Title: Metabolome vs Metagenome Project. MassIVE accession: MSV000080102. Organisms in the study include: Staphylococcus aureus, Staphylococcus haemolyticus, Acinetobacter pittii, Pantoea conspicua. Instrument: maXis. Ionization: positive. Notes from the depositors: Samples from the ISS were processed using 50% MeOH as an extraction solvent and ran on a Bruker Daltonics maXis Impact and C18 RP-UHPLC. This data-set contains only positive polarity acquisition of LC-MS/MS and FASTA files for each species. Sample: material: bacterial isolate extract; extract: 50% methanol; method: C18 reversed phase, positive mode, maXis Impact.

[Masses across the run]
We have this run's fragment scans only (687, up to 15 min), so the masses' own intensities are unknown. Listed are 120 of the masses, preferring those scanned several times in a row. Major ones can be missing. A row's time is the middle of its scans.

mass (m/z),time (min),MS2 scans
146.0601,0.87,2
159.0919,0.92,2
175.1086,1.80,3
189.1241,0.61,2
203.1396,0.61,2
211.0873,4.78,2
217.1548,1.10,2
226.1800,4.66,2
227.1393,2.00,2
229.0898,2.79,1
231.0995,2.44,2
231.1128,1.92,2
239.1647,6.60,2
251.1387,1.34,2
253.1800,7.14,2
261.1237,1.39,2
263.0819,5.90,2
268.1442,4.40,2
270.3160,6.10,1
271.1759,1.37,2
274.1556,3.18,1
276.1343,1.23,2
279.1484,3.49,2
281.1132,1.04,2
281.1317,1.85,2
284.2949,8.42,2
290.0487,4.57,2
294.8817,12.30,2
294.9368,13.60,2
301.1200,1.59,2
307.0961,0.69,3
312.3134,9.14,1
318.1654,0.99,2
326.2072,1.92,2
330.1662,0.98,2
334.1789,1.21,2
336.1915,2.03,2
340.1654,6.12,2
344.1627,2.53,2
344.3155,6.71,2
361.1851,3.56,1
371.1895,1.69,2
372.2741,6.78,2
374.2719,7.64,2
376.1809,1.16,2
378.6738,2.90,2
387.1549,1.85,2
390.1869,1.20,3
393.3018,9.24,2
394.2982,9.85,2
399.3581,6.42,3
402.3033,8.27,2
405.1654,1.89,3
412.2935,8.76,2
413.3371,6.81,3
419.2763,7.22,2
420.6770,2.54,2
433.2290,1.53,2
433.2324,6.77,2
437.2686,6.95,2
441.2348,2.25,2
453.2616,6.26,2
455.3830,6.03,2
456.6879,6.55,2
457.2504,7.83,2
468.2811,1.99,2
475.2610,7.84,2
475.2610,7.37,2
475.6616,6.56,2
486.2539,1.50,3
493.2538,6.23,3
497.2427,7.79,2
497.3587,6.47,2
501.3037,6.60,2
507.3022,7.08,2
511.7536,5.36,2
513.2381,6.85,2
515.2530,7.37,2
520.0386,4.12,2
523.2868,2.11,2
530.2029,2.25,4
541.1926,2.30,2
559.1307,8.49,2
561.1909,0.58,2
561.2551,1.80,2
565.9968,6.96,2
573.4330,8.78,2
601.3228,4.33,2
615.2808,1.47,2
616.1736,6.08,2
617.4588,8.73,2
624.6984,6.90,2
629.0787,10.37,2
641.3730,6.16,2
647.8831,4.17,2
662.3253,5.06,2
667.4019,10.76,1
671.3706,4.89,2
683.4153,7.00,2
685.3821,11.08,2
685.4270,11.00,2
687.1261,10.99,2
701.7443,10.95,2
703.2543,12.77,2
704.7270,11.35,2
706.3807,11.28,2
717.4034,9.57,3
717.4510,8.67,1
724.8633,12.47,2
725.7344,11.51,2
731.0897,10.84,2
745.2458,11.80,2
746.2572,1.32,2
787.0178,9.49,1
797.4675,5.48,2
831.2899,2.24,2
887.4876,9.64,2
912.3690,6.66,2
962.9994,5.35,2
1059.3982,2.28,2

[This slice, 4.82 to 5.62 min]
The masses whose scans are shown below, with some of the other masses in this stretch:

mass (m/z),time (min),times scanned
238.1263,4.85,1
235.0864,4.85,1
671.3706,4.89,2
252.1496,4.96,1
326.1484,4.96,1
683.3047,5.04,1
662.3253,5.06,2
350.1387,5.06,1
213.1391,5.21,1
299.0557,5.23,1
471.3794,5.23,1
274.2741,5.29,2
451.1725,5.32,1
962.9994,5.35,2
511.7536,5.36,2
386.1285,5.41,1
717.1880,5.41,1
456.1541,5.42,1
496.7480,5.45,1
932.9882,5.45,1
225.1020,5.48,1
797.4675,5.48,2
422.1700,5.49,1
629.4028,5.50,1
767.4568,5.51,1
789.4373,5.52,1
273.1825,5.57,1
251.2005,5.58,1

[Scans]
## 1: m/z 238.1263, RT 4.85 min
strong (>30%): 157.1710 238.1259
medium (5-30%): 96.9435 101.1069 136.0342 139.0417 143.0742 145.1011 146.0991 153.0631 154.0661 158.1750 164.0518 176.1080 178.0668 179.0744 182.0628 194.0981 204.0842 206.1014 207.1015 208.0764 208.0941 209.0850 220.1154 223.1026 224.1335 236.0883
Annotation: Tentative composition C13H20NOS+. A better scan would help confirm this.

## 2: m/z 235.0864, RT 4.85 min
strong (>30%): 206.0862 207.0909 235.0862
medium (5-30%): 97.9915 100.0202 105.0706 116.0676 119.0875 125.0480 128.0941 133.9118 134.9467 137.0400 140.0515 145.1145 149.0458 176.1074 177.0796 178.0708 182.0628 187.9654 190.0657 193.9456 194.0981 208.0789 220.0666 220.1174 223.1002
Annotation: Tentative composition C15H11N2O+.

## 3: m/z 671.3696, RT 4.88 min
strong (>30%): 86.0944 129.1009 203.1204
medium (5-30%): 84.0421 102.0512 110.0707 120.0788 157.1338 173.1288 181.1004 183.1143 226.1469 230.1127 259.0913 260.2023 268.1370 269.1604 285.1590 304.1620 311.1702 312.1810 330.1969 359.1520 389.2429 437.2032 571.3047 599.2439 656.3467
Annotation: Small ions: 157.1338 C8H17N2O+, 110.0707 C5H8N3+. Often a marker: 110.0707 (histidine immonium); isomers are possible.

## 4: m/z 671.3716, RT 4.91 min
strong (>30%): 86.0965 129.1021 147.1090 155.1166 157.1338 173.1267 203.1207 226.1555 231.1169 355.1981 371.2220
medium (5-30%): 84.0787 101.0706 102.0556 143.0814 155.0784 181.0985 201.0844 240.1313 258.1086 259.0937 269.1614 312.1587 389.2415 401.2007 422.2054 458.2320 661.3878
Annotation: Small ions: 157.1338 C8H17N2O+, 143.0814 C6H11N2O2+, 102.0556 C4H8NO2+, 101.0706 C4H9N2O+, 86.0965 C5H12N+. Often a marker: 86.0965 (leucine or isoleucine immonium); isomers are possible.

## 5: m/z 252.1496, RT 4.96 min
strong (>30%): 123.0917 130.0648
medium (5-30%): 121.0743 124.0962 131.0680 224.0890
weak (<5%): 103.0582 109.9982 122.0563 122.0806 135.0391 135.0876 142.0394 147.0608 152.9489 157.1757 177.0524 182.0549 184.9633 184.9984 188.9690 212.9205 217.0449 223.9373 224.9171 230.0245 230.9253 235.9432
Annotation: Likely formula C16H17N3 ([M+H]+, ion C16H18N3+). A better scan would help confirm this. Confidence 0.78.
Annotated peaks:
  m/z 123.0917 C7H11N2+
  m/z 130.0648 C9H8N+

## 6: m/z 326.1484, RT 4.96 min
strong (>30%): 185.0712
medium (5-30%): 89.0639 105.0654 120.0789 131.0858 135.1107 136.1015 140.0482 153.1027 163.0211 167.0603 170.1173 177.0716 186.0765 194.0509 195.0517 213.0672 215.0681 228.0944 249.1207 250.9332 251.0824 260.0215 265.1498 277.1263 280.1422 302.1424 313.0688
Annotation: Tentative composition C18H20N3O3+. Confidence 0.57.
Annotated peaks:
  m/z 105.0654 C3H9N2O2+
  m/z 131.0858 C10H11+
  m/z 153.1027 C8H13N2O+
  m/z 167.0603 C11H7N2+
  m/z 185.0712 C11H9N2O+
  m/z 251.0824 C15H11N2O2+ (C3H9NO lost)

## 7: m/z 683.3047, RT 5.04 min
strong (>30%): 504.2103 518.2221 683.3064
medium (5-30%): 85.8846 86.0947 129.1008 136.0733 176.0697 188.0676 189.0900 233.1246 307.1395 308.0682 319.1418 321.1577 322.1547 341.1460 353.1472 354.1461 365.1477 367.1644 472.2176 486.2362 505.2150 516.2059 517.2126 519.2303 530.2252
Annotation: Unknown.

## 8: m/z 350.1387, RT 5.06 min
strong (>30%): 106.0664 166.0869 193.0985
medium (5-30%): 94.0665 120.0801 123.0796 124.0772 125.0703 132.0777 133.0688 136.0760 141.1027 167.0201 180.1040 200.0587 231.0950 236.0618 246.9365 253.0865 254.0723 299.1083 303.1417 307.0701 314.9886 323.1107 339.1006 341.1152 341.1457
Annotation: Tentative composition C21H20NO4+. Much of the strong signal is not assigned to this ion.

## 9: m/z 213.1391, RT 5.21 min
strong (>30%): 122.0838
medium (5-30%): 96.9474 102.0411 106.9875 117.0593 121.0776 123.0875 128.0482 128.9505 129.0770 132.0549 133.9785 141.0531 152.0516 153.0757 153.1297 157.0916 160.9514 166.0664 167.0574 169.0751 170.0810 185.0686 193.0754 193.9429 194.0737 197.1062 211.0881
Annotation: Likely formula C14H16N2 ([M+H]+, ion C14H17N2+). Confidence 0.76.
Annotated peaks:
  m/z 122.0838 C7H10N2+•
  m/z 169.0751 C11H9N2+ (C3H8 lost)
  m/z 197.1062 C13H13N2+ (CH4 lost)

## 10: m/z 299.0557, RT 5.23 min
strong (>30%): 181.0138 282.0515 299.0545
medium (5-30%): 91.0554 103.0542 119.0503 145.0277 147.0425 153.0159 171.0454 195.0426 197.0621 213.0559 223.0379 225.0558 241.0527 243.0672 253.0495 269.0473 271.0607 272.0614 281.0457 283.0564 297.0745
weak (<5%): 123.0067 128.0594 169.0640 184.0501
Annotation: Likely formula C16H10O6 ([M+H]+, ion C16H11O6+). A better scan would help confirm this. Confidence 0.83.
Possible structures for C16H10O6 [M+H]+ (probability):
  Irisone B, O=c1c(-c2ccccc2O)coc2cc3c(c(O)c12)OCO3 (0.11)
  something else (0.89)
Annotated peaks:
  m/z 103.0542 C8H7+
  m/z 145.0277 C9H5O2+
  m/z 169.0640 C12H9O+
  m/z 181.0138 C8H5O5+
  m/z 253.0495 C15H9O4+ (CH2O2 lost)
  m/z 271.0607 C15H11O5+ (CO lost)
  m/z 281.0457 C16H9O5+ (H2O lost)
  m/z 282.0515 C16H10O5+•
  m/z 299.0545 C16H11O6+ precursor

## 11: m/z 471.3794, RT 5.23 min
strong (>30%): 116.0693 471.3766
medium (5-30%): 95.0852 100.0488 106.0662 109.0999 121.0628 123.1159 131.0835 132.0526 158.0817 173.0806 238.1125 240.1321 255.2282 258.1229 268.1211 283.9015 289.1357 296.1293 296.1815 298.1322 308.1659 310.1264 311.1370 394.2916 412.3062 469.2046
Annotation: Neutral losses: C3H9N to 412.3062. Small ions: 158.0817 C7H12NO3+, 123.1159 C9H15+, 95.0852 C7H11+.

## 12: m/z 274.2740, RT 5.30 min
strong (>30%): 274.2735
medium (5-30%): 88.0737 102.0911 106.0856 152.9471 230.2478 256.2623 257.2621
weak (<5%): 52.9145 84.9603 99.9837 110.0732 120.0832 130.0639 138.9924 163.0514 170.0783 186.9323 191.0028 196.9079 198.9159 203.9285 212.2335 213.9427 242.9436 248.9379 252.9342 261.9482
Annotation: Composition C16H36NO2+; not identified further.

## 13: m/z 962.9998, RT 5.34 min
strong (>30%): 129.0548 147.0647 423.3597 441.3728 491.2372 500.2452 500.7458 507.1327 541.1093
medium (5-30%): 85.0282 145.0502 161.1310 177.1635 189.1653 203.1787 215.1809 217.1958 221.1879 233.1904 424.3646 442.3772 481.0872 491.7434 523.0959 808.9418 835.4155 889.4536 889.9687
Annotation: Small ions: 129.0548 C6H9O3+, 85.0282 C4H5O2+.

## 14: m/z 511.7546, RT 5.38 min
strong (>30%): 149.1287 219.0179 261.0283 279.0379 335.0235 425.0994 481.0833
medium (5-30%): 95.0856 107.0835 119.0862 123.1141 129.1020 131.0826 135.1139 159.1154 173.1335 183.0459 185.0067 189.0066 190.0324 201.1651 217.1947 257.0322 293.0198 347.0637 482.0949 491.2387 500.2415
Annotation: Small ions: 119.0862 C9H11+, 95.0856 C7H11+.

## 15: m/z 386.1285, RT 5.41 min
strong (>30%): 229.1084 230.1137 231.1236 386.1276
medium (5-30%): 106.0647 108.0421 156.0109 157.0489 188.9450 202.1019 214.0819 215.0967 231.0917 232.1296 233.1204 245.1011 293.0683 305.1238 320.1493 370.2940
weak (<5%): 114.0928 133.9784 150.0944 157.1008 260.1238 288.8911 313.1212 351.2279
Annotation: Likely formula C18H19N5O3S ([M+H]+, ion C18H20N5O3S+). Confidence 0.84.
Possible structures for C18H19N5O3S [M+H]+ (probability):
  COc1ccc(C)c(Nc2nccnc2NS(=O)(=O)c2cccc(N)c2)c1 (0.14)
  something else (0.86)
Annotated peaks:
  m/z 106.0647 C7H8N+
  m/z 156.0109 C6H6NO2S+
  m/z 157.1008 C12H13+
  m/z 215.0967 C8H15N4OS+
  m/z 229.1084 C12H13N4O+
  m/z 231.1236 C12H15N4O+
  m/z 320.1493 C18H18N5O+ (H2O2S lost)
  m/z 386.1276 C18H20N5O3S+ precursor

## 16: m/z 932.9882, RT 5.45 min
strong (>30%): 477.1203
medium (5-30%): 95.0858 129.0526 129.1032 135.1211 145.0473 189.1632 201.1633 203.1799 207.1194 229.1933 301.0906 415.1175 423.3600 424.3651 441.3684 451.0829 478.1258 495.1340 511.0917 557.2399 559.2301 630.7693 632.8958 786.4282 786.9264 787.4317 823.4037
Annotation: Neutral losses: C6H10O4 to 786.9264. Small ions: 95.0858 C7H11+.

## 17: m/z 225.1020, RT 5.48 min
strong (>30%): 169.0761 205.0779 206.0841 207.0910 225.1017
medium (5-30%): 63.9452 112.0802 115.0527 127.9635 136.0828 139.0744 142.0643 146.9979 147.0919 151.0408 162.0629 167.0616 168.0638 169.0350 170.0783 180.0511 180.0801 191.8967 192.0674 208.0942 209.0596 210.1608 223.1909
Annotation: Composition C14H13N2O+; not identified further. Confidence 0.98.
Annotated peaks:
  m/z 142.0643 C10H8N+ (C4H5NO lost)
  m/z 169.0761 C11H9N2+ (C3H4O lost)
  m/z 180.0801 C13H10N+ (CH3NO lost)
  m/z 206.0841 C14H10N2+•
  m/z 207.0910 C14H11N2+ (H2O lost)
  m/z 225.1017 C14H13N2O+ precursor

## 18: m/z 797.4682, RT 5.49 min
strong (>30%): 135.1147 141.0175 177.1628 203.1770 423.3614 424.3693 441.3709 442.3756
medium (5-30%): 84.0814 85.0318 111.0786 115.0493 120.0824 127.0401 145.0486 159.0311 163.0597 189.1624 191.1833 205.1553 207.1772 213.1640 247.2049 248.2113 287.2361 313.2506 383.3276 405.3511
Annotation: Small ions: 115.0493 C4H7N2O2+, 84.0814 C5H10N+. Often a marker: 84.0814 (lysine or pipecolate immonium); isomers are possible.

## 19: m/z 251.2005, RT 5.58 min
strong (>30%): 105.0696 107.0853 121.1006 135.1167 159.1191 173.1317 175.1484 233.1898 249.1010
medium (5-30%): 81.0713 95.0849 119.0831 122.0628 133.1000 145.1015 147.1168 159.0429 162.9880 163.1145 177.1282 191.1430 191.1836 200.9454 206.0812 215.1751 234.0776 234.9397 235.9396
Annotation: Composition C16H27O2+; not identified further. Much of the strong signal is not assigned to this ion.

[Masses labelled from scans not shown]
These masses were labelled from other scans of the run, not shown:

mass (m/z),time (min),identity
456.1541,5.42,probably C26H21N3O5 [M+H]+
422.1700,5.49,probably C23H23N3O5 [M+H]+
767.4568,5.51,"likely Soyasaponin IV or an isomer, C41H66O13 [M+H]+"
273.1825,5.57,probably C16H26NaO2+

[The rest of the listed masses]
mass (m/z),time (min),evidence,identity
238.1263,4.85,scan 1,tentatively C13H20NOS+
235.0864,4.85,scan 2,tentatively C15H11N2O+
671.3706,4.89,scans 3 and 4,no label
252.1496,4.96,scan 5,probably C16H17N3 [M+H]+
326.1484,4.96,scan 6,tentatively C18H20N3O3+
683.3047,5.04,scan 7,no label
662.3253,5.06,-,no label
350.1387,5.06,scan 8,tentatively C21H20NO4+ (the spectrum may be mixed)
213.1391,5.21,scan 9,probably C14H16N2 [M+H]+
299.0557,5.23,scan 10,probably C16H10O6 [M+H]+
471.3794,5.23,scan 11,no label
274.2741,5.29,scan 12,probably C16H36NO2+
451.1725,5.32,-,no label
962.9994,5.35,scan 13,no label
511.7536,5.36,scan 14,no label
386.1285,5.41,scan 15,probably C18H19N5O3S [M+H]+
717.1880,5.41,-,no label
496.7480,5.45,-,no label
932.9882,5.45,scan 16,no label
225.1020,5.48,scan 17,C14H13N2O+
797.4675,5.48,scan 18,no label
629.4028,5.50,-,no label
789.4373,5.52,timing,probably [M+Na]+ of the molecule that gives 767.4568 (likely Soyasaponin IV or an isomer)
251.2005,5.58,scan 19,probably C16H27O2+ (the spectrum may be mixed)

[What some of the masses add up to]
- At 5.51 min, 2 masses probably come from one molecule, likely Soyasaponin IV or an isomer (C41H66O13): 767.4568 [M+H]+ and 789.4373 [M+Na]+.